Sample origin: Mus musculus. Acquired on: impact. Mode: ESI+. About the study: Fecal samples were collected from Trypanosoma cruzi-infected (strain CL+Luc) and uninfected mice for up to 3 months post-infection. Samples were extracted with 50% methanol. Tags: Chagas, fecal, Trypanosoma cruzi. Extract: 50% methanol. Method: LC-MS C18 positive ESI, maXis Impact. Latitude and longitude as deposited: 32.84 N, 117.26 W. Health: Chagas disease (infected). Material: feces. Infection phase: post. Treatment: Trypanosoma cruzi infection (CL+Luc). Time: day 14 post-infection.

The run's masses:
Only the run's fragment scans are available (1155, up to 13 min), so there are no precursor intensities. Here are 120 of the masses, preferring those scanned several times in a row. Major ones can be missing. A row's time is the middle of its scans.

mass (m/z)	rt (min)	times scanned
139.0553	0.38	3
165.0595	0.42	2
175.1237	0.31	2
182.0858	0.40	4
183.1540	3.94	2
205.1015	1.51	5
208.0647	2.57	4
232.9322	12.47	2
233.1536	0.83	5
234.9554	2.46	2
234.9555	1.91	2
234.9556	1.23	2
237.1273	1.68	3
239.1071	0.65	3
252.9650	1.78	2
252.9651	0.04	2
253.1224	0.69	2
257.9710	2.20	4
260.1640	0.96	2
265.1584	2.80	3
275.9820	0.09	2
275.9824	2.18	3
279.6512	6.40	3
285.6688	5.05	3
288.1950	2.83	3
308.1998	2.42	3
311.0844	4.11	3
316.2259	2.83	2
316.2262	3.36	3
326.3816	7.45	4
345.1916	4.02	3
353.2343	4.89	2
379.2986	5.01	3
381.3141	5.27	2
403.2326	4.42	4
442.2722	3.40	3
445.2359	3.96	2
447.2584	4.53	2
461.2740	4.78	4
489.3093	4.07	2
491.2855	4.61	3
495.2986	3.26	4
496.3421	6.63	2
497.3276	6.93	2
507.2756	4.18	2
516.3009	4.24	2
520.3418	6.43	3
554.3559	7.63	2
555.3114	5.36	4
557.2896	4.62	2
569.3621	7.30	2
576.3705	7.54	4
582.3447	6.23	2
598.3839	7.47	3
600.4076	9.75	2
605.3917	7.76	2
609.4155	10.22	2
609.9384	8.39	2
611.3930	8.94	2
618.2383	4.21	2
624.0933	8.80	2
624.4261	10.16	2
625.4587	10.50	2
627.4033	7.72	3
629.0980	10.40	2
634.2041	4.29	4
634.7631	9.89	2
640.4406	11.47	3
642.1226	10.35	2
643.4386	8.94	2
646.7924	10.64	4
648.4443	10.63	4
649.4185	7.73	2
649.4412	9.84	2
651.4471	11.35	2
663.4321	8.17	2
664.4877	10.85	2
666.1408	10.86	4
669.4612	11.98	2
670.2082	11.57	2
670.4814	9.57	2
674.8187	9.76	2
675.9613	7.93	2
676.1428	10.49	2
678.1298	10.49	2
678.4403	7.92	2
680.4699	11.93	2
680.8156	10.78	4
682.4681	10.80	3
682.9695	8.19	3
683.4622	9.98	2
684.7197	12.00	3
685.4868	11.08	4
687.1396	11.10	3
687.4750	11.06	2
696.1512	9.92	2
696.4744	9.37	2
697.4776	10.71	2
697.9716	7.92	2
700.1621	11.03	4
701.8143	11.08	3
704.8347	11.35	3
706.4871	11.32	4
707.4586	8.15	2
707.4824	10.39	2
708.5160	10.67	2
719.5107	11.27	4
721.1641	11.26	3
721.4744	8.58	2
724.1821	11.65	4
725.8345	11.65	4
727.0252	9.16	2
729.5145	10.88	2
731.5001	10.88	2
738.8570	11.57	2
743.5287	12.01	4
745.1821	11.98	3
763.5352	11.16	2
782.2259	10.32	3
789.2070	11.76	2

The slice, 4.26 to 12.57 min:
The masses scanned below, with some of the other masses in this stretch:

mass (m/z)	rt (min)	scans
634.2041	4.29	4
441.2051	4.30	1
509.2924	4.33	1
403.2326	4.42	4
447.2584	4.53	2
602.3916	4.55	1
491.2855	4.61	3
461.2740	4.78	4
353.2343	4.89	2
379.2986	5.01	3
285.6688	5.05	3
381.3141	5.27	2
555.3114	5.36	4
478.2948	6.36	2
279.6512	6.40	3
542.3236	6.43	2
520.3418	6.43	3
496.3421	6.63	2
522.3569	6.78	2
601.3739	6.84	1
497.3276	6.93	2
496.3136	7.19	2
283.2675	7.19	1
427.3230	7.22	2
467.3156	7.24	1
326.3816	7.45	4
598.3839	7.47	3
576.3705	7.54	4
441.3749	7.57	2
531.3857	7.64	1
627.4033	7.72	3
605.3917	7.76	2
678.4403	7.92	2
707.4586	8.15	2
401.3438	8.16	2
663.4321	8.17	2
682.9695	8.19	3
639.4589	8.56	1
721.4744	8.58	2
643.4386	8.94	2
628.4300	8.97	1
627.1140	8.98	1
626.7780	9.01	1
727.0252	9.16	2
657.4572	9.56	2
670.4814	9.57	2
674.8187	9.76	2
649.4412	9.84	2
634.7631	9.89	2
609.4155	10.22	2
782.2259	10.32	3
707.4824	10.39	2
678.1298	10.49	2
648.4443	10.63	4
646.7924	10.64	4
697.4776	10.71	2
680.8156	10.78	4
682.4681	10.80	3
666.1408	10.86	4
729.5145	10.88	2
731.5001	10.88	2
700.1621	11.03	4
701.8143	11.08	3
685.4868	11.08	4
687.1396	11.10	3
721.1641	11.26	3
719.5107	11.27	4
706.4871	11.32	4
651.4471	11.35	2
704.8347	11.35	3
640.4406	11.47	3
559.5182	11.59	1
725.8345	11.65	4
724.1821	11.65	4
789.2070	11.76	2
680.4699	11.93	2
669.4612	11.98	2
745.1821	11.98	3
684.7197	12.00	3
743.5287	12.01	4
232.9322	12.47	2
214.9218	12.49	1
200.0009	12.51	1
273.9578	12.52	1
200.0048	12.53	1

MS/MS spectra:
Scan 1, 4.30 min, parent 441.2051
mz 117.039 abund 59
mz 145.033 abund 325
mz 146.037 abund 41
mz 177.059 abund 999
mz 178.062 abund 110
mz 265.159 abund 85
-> [M+H]+ of Diferuloyl putrescine (C24H28N2O6); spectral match. c1cc(O)c(OC)cc1C=CC(=O)NCCCCNC(=O)C=Cc1ccc(O)c(OC)c1 Stereochemistry is not determined. (Benzenoids / Phenols).
Peak assignments: 265.159 C19H21O+ (C5H8N2O5 lost)

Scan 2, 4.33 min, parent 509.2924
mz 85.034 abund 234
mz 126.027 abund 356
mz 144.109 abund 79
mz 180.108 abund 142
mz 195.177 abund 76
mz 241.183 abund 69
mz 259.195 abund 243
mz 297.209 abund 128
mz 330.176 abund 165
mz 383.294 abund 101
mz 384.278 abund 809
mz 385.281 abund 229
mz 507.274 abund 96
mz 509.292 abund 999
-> C23H45N2O8S+; most likely C23H44N2O8S as [M+H]+. No structure assigned. Confidence 0.94. Class: Fatty Acyls.
Peak assignments: 509.292 precursor | 384.278 C21H38NO5+ (C2H7NO3S lost) | 383.294 C21H39N2O4+ (C2H6O4S lost) | 330.176 C16H28NO4S+ (C7H17NO4 lost) | 297.209 C17H29O4+ | 195.177 C13H23O+ | 180.108 C7H18NO2S+
Possible structures for C23H44N2O8S [M+H]+ (probability): C[N+](C)(C)CC(CC(=O)[O-])OC(=O)CCCCCCCCCCCCC(=O)NCCS(=O)(=O)O (in silico), p=0.22 | none of these, p=0.78

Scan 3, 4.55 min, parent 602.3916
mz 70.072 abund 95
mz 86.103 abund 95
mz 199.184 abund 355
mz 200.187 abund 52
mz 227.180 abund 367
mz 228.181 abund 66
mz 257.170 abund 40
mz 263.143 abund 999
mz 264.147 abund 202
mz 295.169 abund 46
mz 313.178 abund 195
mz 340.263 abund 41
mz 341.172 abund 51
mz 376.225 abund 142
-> C32H52N5O6+; most likely C32H51N5O6 as [M+H]+. No structure assigned. Confidence 0.92. Class: Polypeptides.
Peak assignments: 376.225 C20H30N3O4+ | 341.172 C16H25N2O6+ | 313.178 C15H25N2O5+ | 227.180 C17H23+
Possible structures for C32H51N5O6 [M+H]+ (probability): CCC(C)C(N)C(=O)NC(C(=O)NC(C(=O)N1CCCC1C(=O)NC(Cc1ccccc1)C(=O)O)C(C)CC)C(C)CC (in silico), p=0.11 | none of these, p=0.89

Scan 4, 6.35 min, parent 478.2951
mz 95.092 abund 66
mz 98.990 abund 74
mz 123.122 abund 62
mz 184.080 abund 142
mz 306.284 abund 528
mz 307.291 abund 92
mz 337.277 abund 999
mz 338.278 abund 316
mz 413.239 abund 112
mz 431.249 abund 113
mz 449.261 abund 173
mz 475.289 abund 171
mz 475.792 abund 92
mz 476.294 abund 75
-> [M+H]+ of LPE 18:2, C23H44NO7P (rule-based lipid annotation). Double-bond position and branching are not determined.
Peak assignments: 337.277 C21H37O3+ (C2H8NO4P lost) | 306.284 C20H36NO+ (C3H9O6P lost)

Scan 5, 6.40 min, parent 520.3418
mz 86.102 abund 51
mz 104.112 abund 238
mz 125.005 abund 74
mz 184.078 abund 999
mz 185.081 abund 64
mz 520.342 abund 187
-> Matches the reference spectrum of LPC 18:2: C26H50NO7P, ion [M+H]+. The chain is known only by its carbons and double bonds. (lysophosphatidylcholine).
Peak assignments: 520.342 precursor | 184.078 C12H10NO+

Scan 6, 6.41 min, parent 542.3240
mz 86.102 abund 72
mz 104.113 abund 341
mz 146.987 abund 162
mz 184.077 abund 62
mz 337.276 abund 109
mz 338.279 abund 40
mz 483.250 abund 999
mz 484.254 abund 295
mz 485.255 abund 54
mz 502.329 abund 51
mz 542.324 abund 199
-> Comes out with scan 5, and the two masses fit one molecule, C26H50NO7P, as [M+H]+ there and [M+Na]+ here. That would make the ion C26H50NNaO7P+.
Peak assignments: 542.324 precursor | 483.250 C23H41NaO7P+ (C3H9N lost) | 184.077 C12H10NO+

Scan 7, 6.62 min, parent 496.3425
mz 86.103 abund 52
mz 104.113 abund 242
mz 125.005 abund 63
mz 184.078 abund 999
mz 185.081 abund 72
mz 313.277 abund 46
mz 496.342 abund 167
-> Composition C24H51NO7P+; not identified further. Confidence 0.99. Class: Glycerophospholipids.
Peak assignments: 496.342 precursor | 313.277 C19H37O3+ (C5H14NO4P lost) | 184.078 C12H10NO+

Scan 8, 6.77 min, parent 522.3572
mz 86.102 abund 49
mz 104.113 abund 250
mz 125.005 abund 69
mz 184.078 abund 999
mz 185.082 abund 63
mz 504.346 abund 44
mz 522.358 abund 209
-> [M+H]+ of LPC 18:1, C26H52NO7P; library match, given at the level the spectrum supports. Belongs to lysophosphatidylcholine.
Peak assignments: 522.358 precursor | 504.346 C26H51NO6P+ (H2O lost) | 184.078 C12H10NO+

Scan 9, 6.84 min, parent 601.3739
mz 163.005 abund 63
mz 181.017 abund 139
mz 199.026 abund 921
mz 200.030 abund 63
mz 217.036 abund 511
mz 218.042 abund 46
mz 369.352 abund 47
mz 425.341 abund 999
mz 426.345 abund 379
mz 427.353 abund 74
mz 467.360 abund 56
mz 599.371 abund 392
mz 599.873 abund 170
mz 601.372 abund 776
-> Composition C33H54NaO8+; not identified further. Confidence 0.97. Class: Steroids and steroid derivatives. This ion alone may not settle the call.
Peak assignments: 601.372 precursor | 425.341 C27H46NaO2+ (C6H8O6 lost) | 217.036 C8H9O7+ | 199.026 C8H7O6+

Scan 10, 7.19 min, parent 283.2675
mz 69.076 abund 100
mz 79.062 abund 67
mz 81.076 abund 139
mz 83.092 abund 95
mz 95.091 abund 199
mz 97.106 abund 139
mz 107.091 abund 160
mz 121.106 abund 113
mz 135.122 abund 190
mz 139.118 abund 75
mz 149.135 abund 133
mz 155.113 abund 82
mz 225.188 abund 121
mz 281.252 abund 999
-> Ion formula probably C18H35O2+. Much of the strong signal is not assigned to this ion.

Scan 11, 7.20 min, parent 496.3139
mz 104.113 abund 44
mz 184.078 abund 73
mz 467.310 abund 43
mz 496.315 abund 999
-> Ion formula probably C26H43N2O7+. The selected precursor is its M+1 isotope peak. Confidence 0.56.

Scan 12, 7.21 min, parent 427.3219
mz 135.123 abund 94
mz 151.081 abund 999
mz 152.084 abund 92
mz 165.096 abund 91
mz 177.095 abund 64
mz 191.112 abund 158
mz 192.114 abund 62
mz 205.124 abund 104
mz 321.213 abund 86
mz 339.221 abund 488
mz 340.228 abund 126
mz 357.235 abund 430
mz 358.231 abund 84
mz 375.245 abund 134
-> C28H43O3+; most likely C28H42O3 as [M+H]+. No structure assigned. Much of the strong signal is not assigned to this ion.

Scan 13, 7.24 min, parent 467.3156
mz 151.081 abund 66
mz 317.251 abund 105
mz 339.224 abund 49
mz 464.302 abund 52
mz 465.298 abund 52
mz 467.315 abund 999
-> Ion formula probably C28H44NaO4+. This scan alone may not settle the call.

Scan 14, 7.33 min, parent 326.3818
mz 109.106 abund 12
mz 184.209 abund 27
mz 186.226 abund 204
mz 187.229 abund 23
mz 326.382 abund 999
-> Composition C22H48N+; not identified further. This scan alone may not settle the call.

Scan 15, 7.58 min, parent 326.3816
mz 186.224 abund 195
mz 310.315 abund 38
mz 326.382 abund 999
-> Tentatively Didecyl-dimethylammonium, CCCCCCCCCC[N+](C)(C)CCCCCCCCCC or a related isomer (C22H48N, [M]+). Confidence 0.59. Class: Organonitrogen compounds. This scan alone may not settle the call.
Peak assignments: 326.382 precursor | 186.224 C12H28N+ (C10H20 lost)

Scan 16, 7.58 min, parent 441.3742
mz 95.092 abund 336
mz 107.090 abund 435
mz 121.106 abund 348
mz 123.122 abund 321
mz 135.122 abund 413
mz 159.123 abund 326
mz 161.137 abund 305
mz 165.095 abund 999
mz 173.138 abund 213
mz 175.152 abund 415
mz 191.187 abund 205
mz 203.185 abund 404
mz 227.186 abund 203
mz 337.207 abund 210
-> C30H49O2+; most likely C30H48O2 as [M+H]+. No structure assigned. Much of the strong signal is not assigned to this ion.

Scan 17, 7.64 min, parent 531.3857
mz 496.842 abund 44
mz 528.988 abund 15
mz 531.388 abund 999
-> Ion formula probably C27H56NaO8+. This ion alone may not settle the call.

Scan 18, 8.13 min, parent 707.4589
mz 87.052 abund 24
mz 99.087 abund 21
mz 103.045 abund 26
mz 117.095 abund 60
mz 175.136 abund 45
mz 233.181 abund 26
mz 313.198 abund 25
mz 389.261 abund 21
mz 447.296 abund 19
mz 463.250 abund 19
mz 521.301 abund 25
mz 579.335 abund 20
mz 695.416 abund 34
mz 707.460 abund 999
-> Ion formula probably C34H68NaO13+. This scan alone may not settle the call.

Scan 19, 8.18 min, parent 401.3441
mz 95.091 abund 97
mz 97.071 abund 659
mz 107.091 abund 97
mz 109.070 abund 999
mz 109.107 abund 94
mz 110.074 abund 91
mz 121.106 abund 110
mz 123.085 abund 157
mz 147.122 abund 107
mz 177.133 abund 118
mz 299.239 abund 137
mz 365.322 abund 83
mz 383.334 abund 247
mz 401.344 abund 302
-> C27H45O2+; most likely C27H44O2 as [M+H]+. No structure assigned. Much of the strong signal is not assigned to this ion.

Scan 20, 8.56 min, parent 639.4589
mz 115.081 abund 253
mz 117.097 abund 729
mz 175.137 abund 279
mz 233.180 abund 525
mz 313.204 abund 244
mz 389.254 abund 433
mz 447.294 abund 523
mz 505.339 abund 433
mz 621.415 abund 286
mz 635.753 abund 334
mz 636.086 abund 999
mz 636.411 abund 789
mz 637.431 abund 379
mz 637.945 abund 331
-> Ion formula probably C38H64NaO6+. This ion alone may not settle the call. Much of the strong signal is not assigned to this ion.

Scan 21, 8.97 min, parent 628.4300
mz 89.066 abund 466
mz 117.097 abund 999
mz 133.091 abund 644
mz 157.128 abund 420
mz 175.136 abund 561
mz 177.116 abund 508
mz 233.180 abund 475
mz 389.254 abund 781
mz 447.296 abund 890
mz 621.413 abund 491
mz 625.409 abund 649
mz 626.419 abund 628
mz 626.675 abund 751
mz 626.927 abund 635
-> Reads as siloxane background ion. This scan alone may not settle the call. Confidence 0.93.

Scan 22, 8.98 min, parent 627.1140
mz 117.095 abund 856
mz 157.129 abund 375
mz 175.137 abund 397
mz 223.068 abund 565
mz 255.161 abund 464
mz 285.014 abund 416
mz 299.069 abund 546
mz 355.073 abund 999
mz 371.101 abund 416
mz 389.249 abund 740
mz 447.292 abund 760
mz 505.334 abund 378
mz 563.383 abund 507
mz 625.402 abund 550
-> Reads as siloxane background ion. This scan alone may not settle the call. Confidence 0.93.

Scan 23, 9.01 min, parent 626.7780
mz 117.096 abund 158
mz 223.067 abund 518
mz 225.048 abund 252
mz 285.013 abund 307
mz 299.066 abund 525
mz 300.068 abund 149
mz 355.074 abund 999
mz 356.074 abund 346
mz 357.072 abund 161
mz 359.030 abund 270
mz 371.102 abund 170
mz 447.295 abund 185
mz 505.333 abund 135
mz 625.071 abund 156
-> Reads as siloxane background ion. Confidence 0.95.

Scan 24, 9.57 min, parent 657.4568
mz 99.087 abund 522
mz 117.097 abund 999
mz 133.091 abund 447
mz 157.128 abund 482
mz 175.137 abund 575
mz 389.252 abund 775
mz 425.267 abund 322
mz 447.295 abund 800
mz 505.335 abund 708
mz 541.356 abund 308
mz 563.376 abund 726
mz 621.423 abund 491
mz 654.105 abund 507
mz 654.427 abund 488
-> Ion formula probably C34H66NaO10+. This spectrum alone may not be enough to confirm it. Much of the strong signal is not assigned to this ion.

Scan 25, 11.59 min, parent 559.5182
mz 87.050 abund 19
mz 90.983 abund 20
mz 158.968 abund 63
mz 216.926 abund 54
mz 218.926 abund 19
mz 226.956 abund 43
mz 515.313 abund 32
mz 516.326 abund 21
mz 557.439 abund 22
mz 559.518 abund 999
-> Reads as inorganic or metal-containing ion. Confidence 0.80.

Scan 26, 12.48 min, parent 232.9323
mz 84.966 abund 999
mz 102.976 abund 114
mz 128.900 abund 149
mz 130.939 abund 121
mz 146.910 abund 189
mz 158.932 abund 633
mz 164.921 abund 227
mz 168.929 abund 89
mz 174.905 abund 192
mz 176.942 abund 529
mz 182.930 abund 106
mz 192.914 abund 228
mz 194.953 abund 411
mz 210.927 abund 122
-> Reads as inorganic or metal-containing ion. Confidence 0.80.

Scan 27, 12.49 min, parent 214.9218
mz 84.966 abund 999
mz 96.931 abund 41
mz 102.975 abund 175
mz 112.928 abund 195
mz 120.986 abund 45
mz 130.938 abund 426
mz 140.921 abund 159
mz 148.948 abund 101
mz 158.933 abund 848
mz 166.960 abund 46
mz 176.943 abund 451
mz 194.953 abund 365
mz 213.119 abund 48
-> Reads as inorganic or metal-containing ion. Confidence 0.80.

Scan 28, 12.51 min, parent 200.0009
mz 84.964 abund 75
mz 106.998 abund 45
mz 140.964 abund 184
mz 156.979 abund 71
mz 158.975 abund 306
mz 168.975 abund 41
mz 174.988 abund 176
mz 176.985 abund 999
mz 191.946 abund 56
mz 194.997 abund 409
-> Reads as inorganic or metal-containing ion. Confidence 0.80.

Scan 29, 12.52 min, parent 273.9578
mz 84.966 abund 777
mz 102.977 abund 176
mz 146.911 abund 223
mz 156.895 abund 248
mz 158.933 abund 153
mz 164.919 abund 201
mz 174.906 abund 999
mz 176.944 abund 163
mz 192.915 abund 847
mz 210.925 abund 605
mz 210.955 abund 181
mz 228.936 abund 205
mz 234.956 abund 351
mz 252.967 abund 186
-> Reads as inorganic or metal-containing ion. Confidence 0.80.

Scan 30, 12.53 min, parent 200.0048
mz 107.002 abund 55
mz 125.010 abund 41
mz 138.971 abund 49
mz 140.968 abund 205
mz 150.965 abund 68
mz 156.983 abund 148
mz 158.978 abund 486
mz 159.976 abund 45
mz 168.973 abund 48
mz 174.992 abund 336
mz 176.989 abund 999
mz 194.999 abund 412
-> Reads as inorganic or metal-containing ion. Confidence 0.80.

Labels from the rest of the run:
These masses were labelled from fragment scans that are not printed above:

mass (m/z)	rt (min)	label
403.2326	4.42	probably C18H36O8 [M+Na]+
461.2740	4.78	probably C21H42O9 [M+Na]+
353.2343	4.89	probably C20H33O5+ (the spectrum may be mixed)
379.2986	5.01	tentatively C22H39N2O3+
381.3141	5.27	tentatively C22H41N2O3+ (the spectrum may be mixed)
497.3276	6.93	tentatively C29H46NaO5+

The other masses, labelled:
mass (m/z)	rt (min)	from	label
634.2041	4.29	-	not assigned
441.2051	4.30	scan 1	putatively Diferuloyl putrescine, C24H28N2O6 [M+H]+
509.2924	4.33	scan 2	probably C23H44N2O8S [M+H]+
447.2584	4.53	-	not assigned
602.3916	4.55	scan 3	probably C32H51N5O6 [M+H]+
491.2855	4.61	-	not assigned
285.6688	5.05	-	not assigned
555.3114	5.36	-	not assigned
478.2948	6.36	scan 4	LPE 18:2, C23H44NO7P [M+H]+
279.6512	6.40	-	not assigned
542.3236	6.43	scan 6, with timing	probably [M+Na]+ of the molecule that gives 520.3418 (putatively LPC 18:2)
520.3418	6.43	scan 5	putatively LPC 18:2, C26H50NO7P [M+H]+
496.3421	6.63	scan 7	C24H51NO7P+
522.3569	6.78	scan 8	putatively LPC 18:1, C26H52NO7P [M+H]+
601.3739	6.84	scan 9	probably C33H54NaO8+
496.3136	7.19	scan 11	perhaps an isotope peak of C26H43N2O7+
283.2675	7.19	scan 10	tentatively C18H35O2+ (the spectrum may be mixed)
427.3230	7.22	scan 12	probably C28H42O3 [M+H]+ (the spectrum may be mixed)
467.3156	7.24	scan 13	tentatively C28H44NaO4+
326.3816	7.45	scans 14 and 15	tentatively Didecyl-dimethylammonium or an isomer, C22H48N [M]+, usually a lab contaminant
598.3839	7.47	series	likely an ethoxylated polymer, in a series 44.026 Da apart in neutral mass
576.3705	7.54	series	likely an ethoxylated polymer, in a series 44.026 Da apart in neutral mass
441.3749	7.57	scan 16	probably C30H48O2 [M+H]+ (the spectrum may be mixed)
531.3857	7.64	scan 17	tentatively C27H56NaO8+
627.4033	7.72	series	likely an ethoxylated polymer, in a series 44.026 Da apart in neutral mass
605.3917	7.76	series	likely an ethoxylated polymer, in a series 44.026 Da apart in neutral mass
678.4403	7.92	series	likely an ethoxylated polymer, in a series 44.026 Da apart in neutral mass
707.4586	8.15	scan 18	tentatively C34H68NaO13+, in a PEG-type series, so probably a contaminant
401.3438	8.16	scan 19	probably C27H44O2 [M+H]+ (the spectrum may be mixed)
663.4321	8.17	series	likely an ethoxylated polymer, in a series 44.026 Da apart in neutral mass
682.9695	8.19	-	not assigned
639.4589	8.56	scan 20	tentatively C38H64NaO6+ (the spectrum may be mixed)
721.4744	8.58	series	likely an ethoxylated polymer, in a series 44.026 Da apart in neutral mass
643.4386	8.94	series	likely an ethoxylated polymer, in a series 44.026 Da apart in neutral mass
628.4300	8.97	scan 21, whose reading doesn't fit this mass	not assigned
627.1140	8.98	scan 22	probably a siloxane background ion
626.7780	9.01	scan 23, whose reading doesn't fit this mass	not assigned
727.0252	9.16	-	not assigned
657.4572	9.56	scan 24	tentatively C34H66NaO10+ (the spectrum may be mixed), in a PEG-type series, so probably a contaminant
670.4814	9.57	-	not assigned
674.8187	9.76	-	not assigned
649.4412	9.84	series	likely an ethoxylated polymer, in a series 44.026 Da apart in neutral mass
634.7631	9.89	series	likely an ethoxylated polymer, in a series 44.026 Da apart in neutral mass
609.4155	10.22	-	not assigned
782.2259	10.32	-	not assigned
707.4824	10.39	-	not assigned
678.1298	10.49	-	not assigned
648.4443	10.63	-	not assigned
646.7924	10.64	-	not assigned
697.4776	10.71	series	likely an ethoxylated polymer, in a series 44.026 Da apart in neutral mass
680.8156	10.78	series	likely an ethoxylated polymer, in a series 44.026 Da apart in neutral mass
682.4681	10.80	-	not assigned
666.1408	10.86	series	likely an ethoxylated polymer, in a series 44.026 Da apart in neutral mass
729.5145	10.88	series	likely an ethoxylated polymer, in a series 44.026 Da apart in neutral mass
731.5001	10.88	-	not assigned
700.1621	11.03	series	likely an ethoxylated polymer, in a series 44.026 Da apart in neutral mass
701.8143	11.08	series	likely an ethoxylated polymer, in a series 44.026 Da apart in neutral mass
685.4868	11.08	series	likely an ethoxylated polymer, in a series 44.026 Da apart in neutral mass
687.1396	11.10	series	likely an ethoxylated polymer, in a series 44.026 Da apart in neutral mass
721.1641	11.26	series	likely an ethoxylated polymer, in a series 44.026 Da apart in neutral mass
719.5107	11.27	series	likely an ethoxylated polymer, in a series 44.026 Da apart in neutral mass
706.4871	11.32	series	likely an ethoxylated polymer, in a series 44.026 Da apart in neutral mass
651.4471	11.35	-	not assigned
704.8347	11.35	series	likely an ethoxylated polymer, in a series 44.026 Da apart in neutral mass
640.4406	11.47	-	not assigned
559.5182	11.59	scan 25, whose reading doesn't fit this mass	not assigned
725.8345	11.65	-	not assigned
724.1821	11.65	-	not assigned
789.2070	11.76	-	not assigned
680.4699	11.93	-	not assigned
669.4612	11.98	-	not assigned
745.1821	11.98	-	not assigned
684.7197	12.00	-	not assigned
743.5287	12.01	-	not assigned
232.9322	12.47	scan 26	probably an inorganic or metal-containing ion
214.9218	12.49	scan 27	probably an inorganic or metal-containing ion
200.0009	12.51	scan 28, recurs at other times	probably an inorganic or metal-containing ion (perhaps background, or a peak's tail)
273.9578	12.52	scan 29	probably an inorganic or metal-containing ion
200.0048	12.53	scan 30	probably an inorganic or metal-containing ion

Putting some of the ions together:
- At 6.43 min, 2 masses probably come from one molecule, putatively LPC 18:2 (C26H50NO7P): 520.3418 [M+H]+ and 542.3236 [M+Na]+.